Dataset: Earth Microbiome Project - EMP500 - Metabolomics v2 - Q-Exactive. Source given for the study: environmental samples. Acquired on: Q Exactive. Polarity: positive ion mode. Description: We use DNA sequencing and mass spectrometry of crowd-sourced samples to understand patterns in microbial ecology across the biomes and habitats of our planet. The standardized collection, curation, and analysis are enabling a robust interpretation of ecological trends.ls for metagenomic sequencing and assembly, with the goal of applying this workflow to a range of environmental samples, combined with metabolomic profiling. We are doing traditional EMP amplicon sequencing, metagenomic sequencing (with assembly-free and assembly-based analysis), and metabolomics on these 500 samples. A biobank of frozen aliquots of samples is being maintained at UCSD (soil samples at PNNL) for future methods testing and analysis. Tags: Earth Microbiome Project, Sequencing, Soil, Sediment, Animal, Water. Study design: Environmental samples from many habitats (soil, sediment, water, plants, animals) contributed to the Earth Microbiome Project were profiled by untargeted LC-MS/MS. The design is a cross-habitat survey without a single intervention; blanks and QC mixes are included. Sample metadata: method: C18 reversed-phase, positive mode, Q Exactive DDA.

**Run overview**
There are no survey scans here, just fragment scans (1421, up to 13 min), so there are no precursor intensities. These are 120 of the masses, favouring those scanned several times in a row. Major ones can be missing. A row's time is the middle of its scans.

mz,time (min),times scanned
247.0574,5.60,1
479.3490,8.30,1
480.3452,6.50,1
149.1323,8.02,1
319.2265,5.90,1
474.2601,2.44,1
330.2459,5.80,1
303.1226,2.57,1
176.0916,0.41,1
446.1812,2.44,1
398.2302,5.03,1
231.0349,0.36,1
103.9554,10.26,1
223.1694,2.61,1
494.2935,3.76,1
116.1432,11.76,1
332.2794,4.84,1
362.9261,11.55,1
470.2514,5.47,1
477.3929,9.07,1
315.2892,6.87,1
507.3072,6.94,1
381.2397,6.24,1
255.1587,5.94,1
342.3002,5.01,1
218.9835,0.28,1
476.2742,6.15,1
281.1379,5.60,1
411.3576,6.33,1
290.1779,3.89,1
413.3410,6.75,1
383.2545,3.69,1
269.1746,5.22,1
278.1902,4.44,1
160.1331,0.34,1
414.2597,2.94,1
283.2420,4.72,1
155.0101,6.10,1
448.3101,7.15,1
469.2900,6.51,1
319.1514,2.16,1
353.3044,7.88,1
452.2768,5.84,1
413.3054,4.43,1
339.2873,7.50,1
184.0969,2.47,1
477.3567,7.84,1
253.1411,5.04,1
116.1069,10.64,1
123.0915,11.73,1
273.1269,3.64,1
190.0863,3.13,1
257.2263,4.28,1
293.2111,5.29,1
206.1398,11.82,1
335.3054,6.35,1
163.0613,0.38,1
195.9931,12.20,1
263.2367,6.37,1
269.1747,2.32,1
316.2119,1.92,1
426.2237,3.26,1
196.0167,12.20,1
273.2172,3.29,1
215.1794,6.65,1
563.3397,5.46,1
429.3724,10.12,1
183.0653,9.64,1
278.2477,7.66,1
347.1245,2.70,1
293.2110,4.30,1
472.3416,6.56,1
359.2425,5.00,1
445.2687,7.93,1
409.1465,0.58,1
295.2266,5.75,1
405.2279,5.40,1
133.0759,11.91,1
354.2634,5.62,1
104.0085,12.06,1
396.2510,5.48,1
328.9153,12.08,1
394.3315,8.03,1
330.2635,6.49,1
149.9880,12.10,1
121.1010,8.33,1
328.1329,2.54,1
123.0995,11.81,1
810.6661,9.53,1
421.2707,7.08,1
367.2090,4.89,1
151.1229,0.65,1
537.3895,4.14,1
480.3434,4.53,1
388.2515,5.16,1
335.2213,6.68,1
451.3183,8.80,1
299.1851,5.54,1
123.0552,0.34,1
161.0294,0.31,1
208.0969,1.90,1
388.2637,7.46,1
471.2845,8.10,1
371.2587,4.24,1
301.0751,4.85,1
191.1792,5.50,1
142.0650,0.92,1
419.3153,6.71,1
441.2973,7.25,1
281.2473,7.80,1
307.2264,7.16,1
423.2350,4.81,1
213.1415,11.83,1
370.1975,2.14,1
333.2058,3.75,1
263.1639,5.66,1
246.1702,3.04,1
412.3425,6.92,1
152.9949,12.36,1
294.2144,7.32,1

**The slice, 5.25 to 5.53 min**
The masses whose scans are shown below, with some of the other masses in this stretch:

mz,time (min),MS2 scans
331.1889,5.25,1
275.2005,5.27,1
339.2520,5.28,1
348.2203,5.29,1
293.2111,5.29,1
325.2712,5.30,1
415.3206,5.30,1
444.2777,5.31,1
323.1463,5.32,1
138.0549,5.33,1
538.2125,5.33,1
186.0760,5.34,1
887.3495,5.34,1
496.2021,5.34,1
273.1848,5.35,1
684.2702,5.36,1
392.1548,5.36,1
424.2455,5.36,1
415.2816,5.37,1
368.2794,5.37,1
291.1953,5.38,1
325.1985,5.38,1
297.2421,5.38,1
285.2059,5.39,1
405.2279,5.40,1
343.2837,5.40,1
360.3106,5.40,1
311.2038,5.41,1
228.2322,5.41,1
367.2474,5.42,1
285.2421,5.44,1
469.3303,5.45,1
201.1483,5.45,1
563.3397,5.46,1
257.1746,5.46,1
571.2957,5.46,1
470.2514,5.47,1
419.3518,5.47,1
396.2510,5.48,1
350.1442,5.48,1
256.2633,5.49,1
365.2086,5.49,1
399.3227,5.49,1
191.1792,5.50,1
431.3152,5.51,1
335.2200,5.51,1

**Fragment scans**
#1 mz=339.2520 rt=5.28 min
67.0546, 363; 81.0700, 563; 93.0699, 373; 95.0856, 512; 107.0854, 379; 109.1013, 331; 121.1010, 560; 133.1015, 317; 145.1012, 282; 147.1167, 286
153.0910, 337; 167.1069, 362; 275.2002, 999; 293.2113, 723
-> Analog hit: FA 18:2;O3 | [M+H-H2O]+ | delta +28.0313 | +C2H4. 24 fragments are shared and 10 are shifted. That gives C20H35O4+. Likely change: C2H4 more (chain two carbons longer, or two methyls). Treat the relationship as a lead only.
Peak formulas, by exact mass:
  67.0546: C5H7+
  81.0700: C6H9+
  93.0699: C7H9+
  95.0856: C7H11+
  107.0854: C8H11+
  109.1013: C8H13+
  121.1010: C9H13+
  133.1015: C10H13+
  145.1012: C11H13+
  147.1167: C11H15+
  275.2002: C18H27O2+
  293.2113: C18H29O3+ (C2H6O lost)

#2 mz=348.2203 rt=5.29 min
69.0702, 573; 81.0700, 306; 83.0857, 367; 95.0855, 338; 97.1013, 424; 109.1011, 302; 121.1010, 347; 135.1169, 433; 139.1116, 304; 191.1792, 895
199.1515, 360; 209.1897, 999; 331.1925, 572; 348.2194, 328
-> The ion is C17H34NO4S+. (p = 0.99).
Peak formulas, by exact mass:
  69.0702: C5H9+
  81.0700: C6H9+
  83.0857: C6H11+
  95.0855: C7H11+
  97.1013: C7H13+
  109.1011: C8H13+
  121.1010: C9H13+
  135.1169: C10H15+
  139.1116: C9H15O+
  191.1792: C14H23+
  199.1515: C12H23S+
  209.1897: C14H25O+
  331.1925: C17H31O4S+ (NH3 lost)
  348.2194: C17H34NO4S+ precursor

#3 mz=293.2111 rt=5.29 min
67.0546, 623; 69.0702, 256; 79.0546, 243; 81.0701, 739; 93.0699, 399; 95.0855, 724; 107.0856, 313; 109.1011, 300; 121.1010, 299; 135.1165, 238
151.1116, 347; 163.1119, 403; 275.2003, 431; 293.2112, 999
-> The ion is C18H29O3+. (p = 1.00). Class: Fatty Acyls.
Peak formulas, by exact mass:
  67.0546: C5H7+
  69.0702: C5H9+
  79.0546: C6H7+
  81.0701: C6H9+
  93.0699: C7H9+
  95.0855: C7H11+
  107.0856: C8H11+
  109.1011: C8H13+
  121.1010: C9H13+
  135.1165: C10H15+
  151.1116: C10H15O+
  163.1119: C11H15O+
  275.2003: C18H27O2+ (H2O lost)
  293.2112: C18H29O3+ precursor

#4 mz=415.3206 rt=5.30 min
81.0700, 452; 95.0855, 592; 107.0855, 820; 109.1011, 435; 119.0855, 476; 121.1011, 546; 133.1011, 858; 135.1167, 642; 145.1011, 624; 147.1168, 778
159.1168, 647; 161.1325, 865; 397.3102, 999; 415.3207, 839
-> The ion is C27H43O3+. (p = 1.00).
Peak formulas, by exact mass:
  81.0700: C6H9+
  95.0855: C7H11+
  107.0855: C8H11+
  109.1011: C8H13+
  119.0855: C9H11+
  121.1011: C9H13+
  133.1011: C10H13+
  135.1167: C10H15+
  145.1011: C11H13+
  147.1168: C11H15+
  159.1168: C12H15+
  161.1325: C12H17+
  397.3102: C27H41O2+ (H2O lost)
  415.3207: C27H43O3+ precursor

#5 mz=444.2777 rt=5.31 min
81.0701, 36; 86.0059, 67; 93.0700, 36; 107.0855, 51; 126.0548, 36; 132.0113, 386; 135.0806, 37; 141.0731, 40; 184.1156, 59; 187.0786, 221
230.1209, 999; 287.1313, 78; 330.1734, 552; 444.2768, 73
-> The ion is best explained as C23H42NO5S+.
Peak formulas, by exact mass:
  86.0059: C3H4NS+
  107.0855: C8H11+
  132.0113: C4H6NO2S+
  141.0731: C8H13S+
  184.1156: C10H18NS+
  187.0786: C9H15O2S+
  230.1209: C11H20NO2S+
  287.1313: C14H23O4S+
  330.1734: C16H28NO4S+
  444.2768: C23H42NO5S+ precursor

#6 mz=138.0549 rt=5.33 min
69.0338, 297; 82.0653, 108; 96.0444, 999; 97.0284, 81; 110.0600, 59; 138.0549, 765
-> The ion is C7H8NO2+. Possibly formed in the source. (p = 1.00).
Peak formulas, by exact mass:
  69.0338: C4H5O+ (C3H3NO lost)
  82.0653: C5H8N+ (C2O2 lost)
  96.0444: C5H6NO+ (C2H2O lost)
  97.0284: C5H5O2+ (C2H3N lost)
  110.0600: C6H8NO+ (CO lost)
  138.0549: C7H8NO2+ precursor

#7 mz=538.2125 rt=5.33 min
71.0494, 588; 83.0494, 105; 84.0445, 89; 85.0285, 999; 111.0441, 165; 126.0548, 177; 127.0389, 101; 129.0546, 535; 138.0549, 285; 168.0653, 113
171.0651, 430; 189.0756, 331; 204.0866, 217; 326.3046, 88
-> The ion is C22H36NO14+. (p = 1.00).
Peak formulas, by exact mass:
  71.0494: C4H7O+
  83.0494: C5H7O+
  84.0445: C4H6NO+
  85.0285: C4H5O2+
  111.0441: C6H7O2+
  126.0548: C6H8NO2+
  127.0389: C6H7O3+
  129.0546: C6H9O3+
  138.0549: C7H8NO2+
  168.0653: C8H10NO3+
  171.0651: C8H11O4+
  189.0756: C8H13O5+
  204.0866: C8H14NO5+

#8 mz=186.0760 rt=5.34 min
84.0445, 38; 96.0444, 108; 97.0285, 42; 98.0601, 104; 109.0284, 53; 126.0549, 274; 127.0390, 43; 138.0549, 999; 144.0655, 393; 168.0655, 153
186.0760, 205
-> The ion is C8H12NO4+. (p = 1.00). Class: Organooxygen compounds.
Peak formulas, by exact mass:
  96.0444: C5H6NO+ (C3H6O3 lost)
  97.0285: C5H5O2+ (C3H7NO2 lost)
  98.0601: C5H8NO+ (C3H4O3 lost)
  109.0284: C6H5O2+ (C2H7NO2 lost)
  126.0549: C6H8NO2+ (C2H4O2 lost)
  127.0390: C6H7O3+ (C2H5NO lost)
  138.0549: C7H8NO2+ (CH4O2 lost)
  144.0655: C6H10NO3+ (C2H2O lost)
  168.0655: C8H10NO3+ (H2O lost)
  186.0760: C8H12NO4+ precursor

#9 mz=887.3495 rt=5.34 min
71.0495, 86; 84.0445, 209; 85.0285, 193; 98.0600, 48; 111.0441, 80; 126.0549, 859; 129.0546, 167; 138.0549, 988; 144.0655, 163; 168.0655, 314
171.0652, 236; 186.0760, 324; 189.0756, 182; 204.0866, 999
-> Best ion formula, uncertain: C36H59N2O23+. (p = 0.53).
Peak formulas, by exact mass:
  71.0495: C4H7O+
  84.0445: C4H6NO+
  85.0285: C4H5O2+
  98.0600: C5H8NO+
  111.0441: C6H7O2+
  126.0549: C6H8NO2+
  129.0546: C6H9O3+
  138.0549: C7H8NO2+
  144.0655: C6H10NO3+
  168.0655: C8H10NO3+
  171.0652: C8H11O4+
  186.0760: C8H12NO4+
  189.0756: C8H13O5+
  204.0866: C8H14NO5+

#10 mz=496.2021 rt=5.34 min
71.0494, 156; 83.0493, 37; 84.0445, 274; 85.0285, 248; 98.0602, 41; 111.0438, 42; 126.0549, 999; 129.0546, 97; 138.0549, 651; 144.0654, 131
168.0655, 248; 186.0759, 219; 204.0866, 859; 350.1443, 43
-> The ion is C20H34NO13+. (p = 1.00).
Peak formulas, by exact mass:
  71.0494: C4H7O+
  84.0445: C4H6NO+
  85.0285: C4H5O2+
  98.0602: C5H8NO+
  111.0438: C6H7O2+
  126.0549: C6H8NO2+
  129.0546: C6H9O3+
  138.0549: C7H8NO2+
  144.0654: C6H10NO3+
  168.0655: C8H10NO3+
  186.0759: C8H12NO4+
  204.0866: C8H14NO5+
  350.1443: C14H24NO9+

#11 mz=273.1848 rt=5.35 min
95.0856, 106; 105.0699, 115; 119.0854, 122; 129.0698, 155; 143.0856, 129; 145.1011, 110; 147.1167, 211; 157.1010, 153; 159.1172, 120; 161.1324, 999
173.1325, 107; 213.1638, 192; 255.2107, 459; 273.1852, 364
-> The ion is C18H25O2+. (p = 1.00).
Peak formulas, by exact mass:
  95.0856: C7H11+
  105.0699: C8H9+
  119.0854: C9H11+
  129.0698: C10H9+
  143.0856: C11H11+
  145.1011: C11H13+
  147.1167: C11H15+
  157.1010: C12H13+
  159.1172: C12H15+
  161.1324: C12H17+
  173.1325: C13H17+
  213.1638: C16H21+ (C2H4O2 lost)
  273.1852: C18H25O2+ precursor

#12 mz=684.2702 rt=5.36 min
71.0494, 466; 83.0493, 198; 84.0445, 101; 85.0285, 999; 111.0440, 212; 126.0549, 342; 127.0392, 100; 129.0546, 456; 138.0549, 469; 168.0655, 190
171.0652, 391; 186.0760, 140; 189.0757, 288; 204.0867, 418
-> The ion is C28H46NO18+. (p = 0.99).
Peak formulas, by exact mass:
  71.0494: C4H7O+
  83.0493: C5H7O+
  84.0445: C4H6NO+
  85.0285: C4H5O2+
  111.0440: C6H7O2+
  126.0549: C6H8NO2+
  127.0392: C6H7O3+
  129.0546: C6H9O3+
  138.0549: C7H8NO2+
  168.0655: C8H10NO3+
  171.0652: C8H11O4+
  186.0760: C8H12NO4+
  189.0757: C8H13O5+
  204.0867: C8H14NO5+

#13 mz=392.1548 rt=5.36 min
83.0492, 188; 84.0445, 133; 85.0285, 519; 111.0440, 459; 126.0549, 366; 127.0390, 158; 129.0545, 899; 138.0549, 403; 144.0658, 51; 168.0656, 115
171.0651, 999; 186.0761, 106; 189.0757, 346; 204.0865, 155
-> The ion is C16H26NO10+. (p = 0.99).
Peak formulas, by exact mass:
  83.0492: C5H7O+
  84.0445: C4H6NO+
  85.0285: C4H5O2+
  111.0440: C6H7O2+
  126.0549: C6H8NO2+
  127.0390: C6H7O3+
  129.0545: C6H9O3+
  138.0549: C7H8NO2+
  144.0658: C6H10NO3+
  168.0656: C8H10NO3+
  171.0651: C8H11O4+
  186.0761: C8H12NO4+
  189.0757: C8H13O5+
  204.0865: C8H14NO5+

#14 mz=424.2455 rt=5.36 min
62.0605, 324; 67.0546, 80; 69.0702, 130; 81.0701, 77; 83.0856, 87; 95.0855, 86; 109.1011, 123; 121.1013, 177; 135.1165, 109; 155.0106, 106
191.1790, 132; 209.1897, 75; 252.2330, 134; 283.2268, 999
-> Fragments are those of a lysophosphatidylethanolamine. Mass fits LPE 14:1, C19H38NO7P, as [M+H]+.
Peak formulas, by exact mass:
  62.0605: C2H8NO+
  67.0546: C5H7+
  69.0702: C5H9+
  81.0701: C6H9+
  83.0856: C6H11+
  95.0855: C7H11+
  109.1011: C8H13+
  121.1013: C9H13+
  135.1165: C10H15+
  155.0106: C3H8O5P+
  191.1790: C14H23+
  209.1897: C14H25O+
  252.2330: C16H30NO+
  283.2268: C17H31O3+

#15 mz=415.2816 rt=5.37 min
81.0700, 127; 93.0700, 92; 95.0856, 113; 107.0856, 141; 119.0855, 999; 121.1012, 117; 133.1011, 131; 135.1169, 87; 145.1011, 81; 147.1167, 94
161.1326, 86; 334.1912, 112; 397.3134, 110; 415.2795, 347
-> Ion C24H40NaO4+, likely [M+Na]+ of C24H40O4; structure open. (p = 0.96).
Peak formulas, by exact mass:
  81.0700: C6H9+
  93.0700: C7H9+
  95.0856: C7H11+
  107.0856: C8H11+
  119.0855: C9H11+
  121.1012: C9H13+
  133.1011: C10H13+
  135.1169: C10H15+
  145.1011: C11H13+
  147.1167: C11H15+
  161.1326: C12H17+
  415.2795: C24H40NaO4+ precursor

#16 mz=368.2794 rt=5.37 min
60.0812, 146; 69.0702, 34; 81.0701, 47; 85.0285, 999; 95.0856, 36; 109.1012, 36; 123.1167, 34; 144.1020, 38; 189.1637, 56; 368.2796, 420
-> [M+H]+ of CAR 14:2, C21H37NO4 (rule-based lipid annotation).
Peak formulas, by exact mass:
  60.0812: C3H10N+
  81.0701: C6H9+
  85.0285: C4H5O2+
  189.1637: C14H21+
  368.2796: C21H38NO4+ precursor

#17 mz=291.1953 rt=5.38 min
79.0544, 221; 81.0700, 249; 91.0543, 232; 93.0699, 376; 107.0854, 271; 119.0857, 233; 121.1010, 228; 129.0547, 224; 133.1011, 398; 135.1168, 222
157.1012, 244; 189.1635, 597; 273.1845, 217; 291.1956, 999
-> The ion is C18H27O3+. (p = 1.00).
Peak formulas, by exact mass:
  79.0544: C6H7+
  81.0700: C6H9+
  91.0543: C7H7+
  93.0699: C7H9+
  107.0854: C8H11+
  119.0857: C9H11+
  121.1010: C9H13+
  129.0547: C6H9O3+
  133.1011: C10H13+
  135.1168: C10H15+
  157.1012: C12H13+
  189.1635: C14H21+
  273.1845: C18H25O2+ (H2O lost)
  291.1956: C18H27O3+ precursor

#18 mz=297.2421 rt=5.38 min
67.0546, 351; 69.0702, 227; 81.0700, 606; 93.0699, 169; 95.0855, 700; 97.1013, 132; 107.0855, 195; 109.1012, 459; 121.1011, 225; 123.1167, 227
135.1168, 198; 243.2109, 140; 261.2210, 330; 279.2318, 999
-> The ion is C18H33O3+. (p = 1.00).
Peak formulas, by exact mass:
  67.0546: C5H7+
  69.0702: C5H9+
  81.0700: C6H9+
  93.0699: C7H9+
  95.0855: C7H11+
  97.1013: C7H13+
  107.0855: C8H11+
  109.1012: C8H13+
  121.1011: C9H13+
  123.1167: C9H15+
  135.1168: C10H15+
  243.2109: C18H27+ (3 H2O lost)
  261.2210: C18H29O+ (2 H2O lost)
  279.2318: C18H31O2+ (H2O lost)

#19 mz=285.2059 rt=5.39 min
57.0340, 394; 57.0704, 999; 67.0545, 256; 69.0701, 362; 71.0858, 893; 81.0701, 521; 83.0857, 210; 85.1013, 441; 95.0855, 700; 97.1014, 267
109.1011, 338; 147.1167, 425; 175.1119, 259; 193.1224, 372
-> The ion is C16H29O4+. (p = 0.98).
Peak formulas, by exact mass:
  57.0340: C3H5O+
  57.0704: C4H9+
  67.0545: C5H7+
  69.0701: C5H9+
  71.0858: C5H11+
  81.0701: C6H9+
  83.0857: C6H11+
  85.1013: C6H13+
  95.0855: C7H11+
  97.1014: C7H13+
  109.1011: C8H13+
  147.1167: C11H15+

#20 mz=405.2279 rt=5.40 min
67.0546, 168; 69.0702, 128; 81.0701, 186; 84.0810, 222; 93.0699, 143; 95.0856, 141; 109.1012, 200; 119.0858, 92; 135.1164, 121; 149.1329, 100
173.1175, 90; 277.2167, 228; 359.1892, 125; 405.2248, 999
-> By mass alone: 173.1175 C9H17O3+, 149.1329 C11H17+, 135.1164 C10H15+, 119.0858 C9H11+, 109.1012 C8H13+, 95.0856 C7H11+, 93.0699 C7H9+, 84.0810 C5H10N+, 81.0701 C6H9+, 69.0702 C5H9+, 67.0546 C5H7+. Tentative formulas, best first: C24H29N4O2+, score 0.22. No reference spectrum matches.

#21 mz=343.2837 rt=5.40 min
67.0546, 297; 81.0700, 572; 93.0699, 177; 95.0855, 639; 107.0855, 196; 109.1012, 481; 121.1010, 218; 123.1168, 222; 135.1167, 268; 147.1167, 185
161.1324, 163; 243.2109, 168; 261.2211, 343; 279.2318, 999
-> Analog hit: FA 18:1;O2 | [M+H]+ | delta +28.0313 | +C2H4. 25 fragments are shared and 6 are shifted. That gives C20H38O4 ([M+H]+). The scaffold is a hypothesis.
Peak formulas, by exact mass:
  67.0546: C5H7+
  81.0700: C6H9+
  93.0699: C7H9+
  95.0855: C7H11+
  107.0855: C8H11+
  109.1012: C8H13+
  121.1010: C9H13+
  123.1168: C9H15+
  135.1167: C10H15+
  147.1167: C11H15+
  261.2211: C18H29O+
  279.2318: C18H31O2+

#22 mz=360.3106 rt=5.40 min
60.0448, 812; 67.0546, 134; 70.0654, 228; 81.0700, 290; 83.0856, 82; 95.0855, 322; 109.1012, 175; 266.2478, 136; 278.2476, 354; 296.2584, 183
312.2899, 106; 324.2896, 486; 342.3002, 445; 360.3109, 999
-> Elutes with scan 21, and together they fit one molecule, C20H38O4, as [M+H]+ there and [M+NH4]+ here. The ion is then C20H42NO4+.
Peak formulas, by exact mass:
  60.0448: C2H6NO+
  67.0546: C5H7+
  70.0654: C4H8N+
  81.0700: C6H9+
  83.0856: C6H11+
  95.0855: C7H11+
  109.1012: C8H13+
  266.2478: C17H32NO+
  278.2476: C18H32NO+
  296.2584: C18H34NO2+
  312.2899: C19H38NO2+ (CH4O2 lost)
  324.2896: C20H38NO2+ (2 H2O lost)
  342.3002: C20H40NO3+ (H2O lost)
  360.3109: C20H42NO4+ precursor

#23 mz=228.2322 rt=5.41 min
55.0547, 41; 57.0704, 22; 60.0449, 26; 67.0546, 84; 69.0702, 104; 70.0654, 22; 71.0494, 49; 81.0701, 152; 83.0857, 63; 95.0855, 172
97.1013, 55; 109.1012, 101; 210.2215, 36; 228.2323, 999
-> Ion C14H30NO+, likely [M+H]+ of C14H29NO; structure open. (p = 0.81).
Peak formulas, by exact mass:
  55.0547: C4H7+
  57.0704: C4H9+
  60.0449: C2H6NO+
  67.0546: C5H7+
  69.0702: C5H9+
  70.0654: C4H8N+
  71.0494: C4H7O+
  81.0701: C6H9+
  83.0857: C6H11+
  95.0855: C7H11+
  97.1013: C7H13+
  109.1012: C8H13+
  210.2215: C14H28N+ (H2O lost)
  228.2323: C14H30NO+ precursor

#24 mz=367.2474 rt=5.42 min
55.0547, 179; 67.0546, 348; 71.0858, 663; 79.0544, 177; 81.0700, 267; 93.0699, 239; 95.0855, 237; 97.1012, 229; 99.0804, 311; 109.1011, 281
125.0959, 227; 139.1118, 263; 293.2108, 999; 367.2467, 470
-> The ion is C21H35O5+. (p = 0.96).
Peak formulas, by exact mass:
  55.0547: C4H7+
  67.0546: C5H7+
  71.0858: C5H11+
  79.0544: C6H7+
  81.0700: C6H9+
  93.0699: C7H9+
  95.0855: C7H11+
  97.1012: C7H13+
  99.0804: C6H11O+
  109.1011: C8H13+
  125.0959: C8H13O+
  139.1118: C9H15O+
  293.2108: C18H29O3+ (C3H6O2 lost)
  367.2467: C21H35O5+ precursor

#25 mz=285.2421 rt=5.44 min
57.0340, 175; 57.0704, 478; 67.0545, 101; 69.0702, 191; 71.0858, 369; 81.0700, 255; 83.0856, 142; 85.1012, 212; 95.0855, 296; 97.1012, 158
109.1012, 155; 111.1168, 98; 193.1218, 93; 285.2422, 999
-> The ion is C17H33O3+. (p = 1.00). Class: Glycerolipids.
Peak formulas, by exact mass:
  57.0340: C3H5O+
  57.0704: C4H9+
  67.0545: C5H7+
  69.0702: C5H9+
  71.0858: C5H11+
  81.0700: C6H9+
  83.0856: C6H11+
  85.1012: C6H13+
  95.0855: C7H11+
  97.1012: C7H13+
  109.1012: C8H13+
  111.1168: C8H15+
  285.2422: C17H33O3+ precursor

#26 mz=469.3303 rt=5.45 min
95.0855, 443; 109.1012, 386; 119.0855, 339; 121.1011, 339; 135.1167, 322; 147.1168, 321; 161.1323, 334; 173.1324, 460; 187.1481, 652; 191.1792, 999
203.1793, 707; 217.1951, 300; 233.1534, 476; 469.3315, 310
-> The ion is C30H45O4+. (p = 1.00).
Peak formulas, by exact mass:
  95.0855: C7H11+
  109.1012: C8H13+
  119.0855: C9H11+
  121.1011: C9H13+
  135.1167: C10H15+
  147.1168: C11H15+
  161.1323: C12H17+
  173.1324: C13H17+
  187.1481: C14H19+
  191.1792: C14H23+
  203.1793: C15H23+
  217.1951: C16H25+
  233.1534: C15H21O2+
  469.3315: C30H45O4+ precursor

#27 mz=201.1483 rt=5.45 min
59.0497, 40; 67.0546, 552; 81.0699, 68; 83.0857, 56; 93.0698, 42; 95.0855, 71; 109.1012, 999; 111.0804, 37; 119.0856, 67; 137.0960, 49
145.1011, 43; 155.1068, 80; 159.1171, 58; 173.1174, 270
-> Ion C11H21O3+, likely [M+H]+ of C11H20O3; structure open. (p = 0.95).
Peak formulas, by exact mass:
  67.0546: C5H7+
  81.0699: C6H9+
  83.0857: C6H11+
  93.0698: C7H9+
  95.0855: C7H11+
  109.1012: C8H13+ (C3H8O3 lost)
  119.0856: C9H11+
  137.0960: C9H13O+
  155.1068: C9H15O2+ (C2H6O lost)
  173.1174: C9H17O3+ (C2H4 lost)
Candidates for C11H20O3 [M+H]+, with the chance of each:
  Ethyl 9-oxononanoate, CCOC(=O)CCCCCCCC=O (0.18)
  not listed (0.82)

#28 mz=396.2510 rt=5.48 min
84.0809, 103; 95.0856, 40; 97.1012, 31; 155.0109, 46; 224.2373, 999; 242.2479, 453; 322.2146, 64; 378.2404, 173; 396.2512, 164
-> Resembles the [M+H]+ spectrum of LPE O-16:1 (m/z 438.2979); the precursor differs by -C3H6. 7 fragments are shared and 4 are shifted. That gives C18H38NO6P ([M+H]+). Most simply C3H6 fewer (shorter chain), position undetermined. The link is tentative.
Peak formulas, by exact mass:
  84.0809: C5H10N+
  95.0856: C7H11+
  97.1012: C7H13+
  155.0109: C3H8O5P+
  224.2373: C15H30N+
  242.2479: C15H32NO+
  322.2146: C15H33NO4P+ (C3H6O2 lost)
  378.2404: C18H37NO5P+ (H2O lost)
  396.2512: C18H39NO6P+ precursor

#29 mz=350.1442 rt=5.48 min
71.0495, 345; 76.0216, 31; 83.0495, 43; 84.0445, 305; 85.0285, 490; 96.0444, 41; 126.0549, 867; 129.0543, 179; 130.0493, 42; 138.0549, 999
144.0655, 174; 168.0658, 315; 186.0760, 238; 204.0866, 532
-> The ion is C14H24NO9+. (p = 1.00).
Peak formulas, by exact mass:
  71.0495: C4H7O+
  83.0495: C5H7O+
  84.0445: C4H6NO+
  85.0285: C4H5O2+
  96.0444: C5H6NO+
  126.0549: C6H8NO2+
  129.0543: C6H9O3+
  130.0493: C5H8NO3+
  138.0549: C7H8NO2+
  144.0655: C6H10NO3+
  168.0658: C8H10NO3+
  186.0760: C8H12NO4+
  204.0866: C8H14NO5+

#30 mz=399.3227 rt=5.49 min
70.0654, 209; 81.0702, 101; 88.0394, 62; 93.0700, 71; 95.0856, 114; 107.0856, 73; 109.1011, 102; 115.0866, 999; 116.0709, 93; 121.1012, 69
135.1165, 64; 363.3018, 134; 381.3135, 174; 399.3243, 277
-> Ion C22H43N2O4+, likely [M+H]+ of C22H42N2O4; structure open. (p = 0.92).
Peak formulas, by exact mass:
  70.0654: C4H8N+
  81.0702: C6H9+
  88.0394: C3H6NO2+
  93.0700: C7H9+
  95.0856: C7H11+
  107.0856: C8H11+
  109.1011: C8H13+
  115.0866: C5H11N2O+
  116.0709: C5H10NO2+
  121.1012: C9H13+
  135.1165: C10H15+
  399.3243: C22H43N2O4+ precursor

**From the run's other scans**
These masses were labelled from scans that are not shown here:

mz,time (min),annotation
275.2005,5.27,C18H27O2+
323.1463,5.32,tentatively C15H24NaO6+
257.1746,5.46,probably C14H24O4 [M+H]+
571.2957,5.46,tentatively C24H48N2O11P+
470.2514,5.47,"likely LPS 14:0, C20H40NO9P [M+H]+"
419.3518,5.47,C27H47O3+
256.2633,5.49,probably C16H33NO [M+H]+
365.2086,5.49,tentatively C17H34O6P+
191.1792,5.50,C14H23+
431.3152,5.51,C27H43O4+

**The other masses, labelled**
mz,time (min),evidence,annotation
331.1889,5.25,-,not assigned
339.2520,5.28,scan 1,C20H35O4+
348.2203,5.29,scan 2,C17H34NO4S+
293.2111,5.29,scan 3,C18H29O3+
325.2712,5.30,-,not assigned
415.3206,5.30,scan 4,C27H43O3+
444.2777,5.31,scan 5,C23H42NO5S+
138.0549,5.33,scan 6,C7H8NO2+
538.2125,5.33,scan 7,C22H36NO14+
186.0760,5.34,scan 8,C8H12NO4+
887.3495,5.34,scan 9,tentatively C36H59N2O23+
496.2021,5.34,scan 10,C20H34NO13+
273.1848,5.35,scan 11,C18H25O2+
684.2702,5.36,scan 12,C28H46NO18+
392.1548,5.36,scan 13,C16H26NO10+
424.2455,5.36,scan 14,"LPE 14:1, C19H38NO7P [M+H]+"
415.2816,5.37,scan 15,probably C24H40O4 [M+Na]+
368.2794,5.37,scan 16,"CAR 14:2, C21H37NO4 [M+H]+"
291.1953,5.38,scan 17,C18H27O3+
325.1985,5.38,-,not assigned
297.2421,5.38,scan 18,C18H33O3+
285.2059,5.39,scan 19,C16H29O4+
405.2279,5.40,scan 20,not assigned
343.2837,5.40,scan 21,probably C20H38O4 [M+H]+
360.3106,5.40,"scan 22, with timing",probably [M+NH4]+ of the molecule that gives 343.2837 (C20H38O4)
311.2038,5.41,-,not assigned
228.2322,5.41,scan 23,probably C14H29NO [M+H]+
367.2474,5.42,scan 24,C21H35O5+
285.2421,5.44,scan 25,C17H33O3+
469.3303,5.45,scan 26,C30H45O4+
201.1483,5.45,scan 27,probably C11H20O3 [M+H]+
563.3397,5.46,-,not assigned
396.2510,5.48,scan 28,probably C18H38NO6P [M+H]+
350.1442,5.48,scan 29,C14H24NO9+
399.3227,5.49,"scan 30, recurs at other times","probably C22H42N2O4 [M+H]+ (perhaps background, or a peak's tail)"
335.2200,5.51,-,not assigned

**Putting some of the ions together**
- At 5.40 min, 2 masses probably come from one molecule, C20H38O4: 343.2837 [M+H]+ and 360.3106 [M+NH4]+.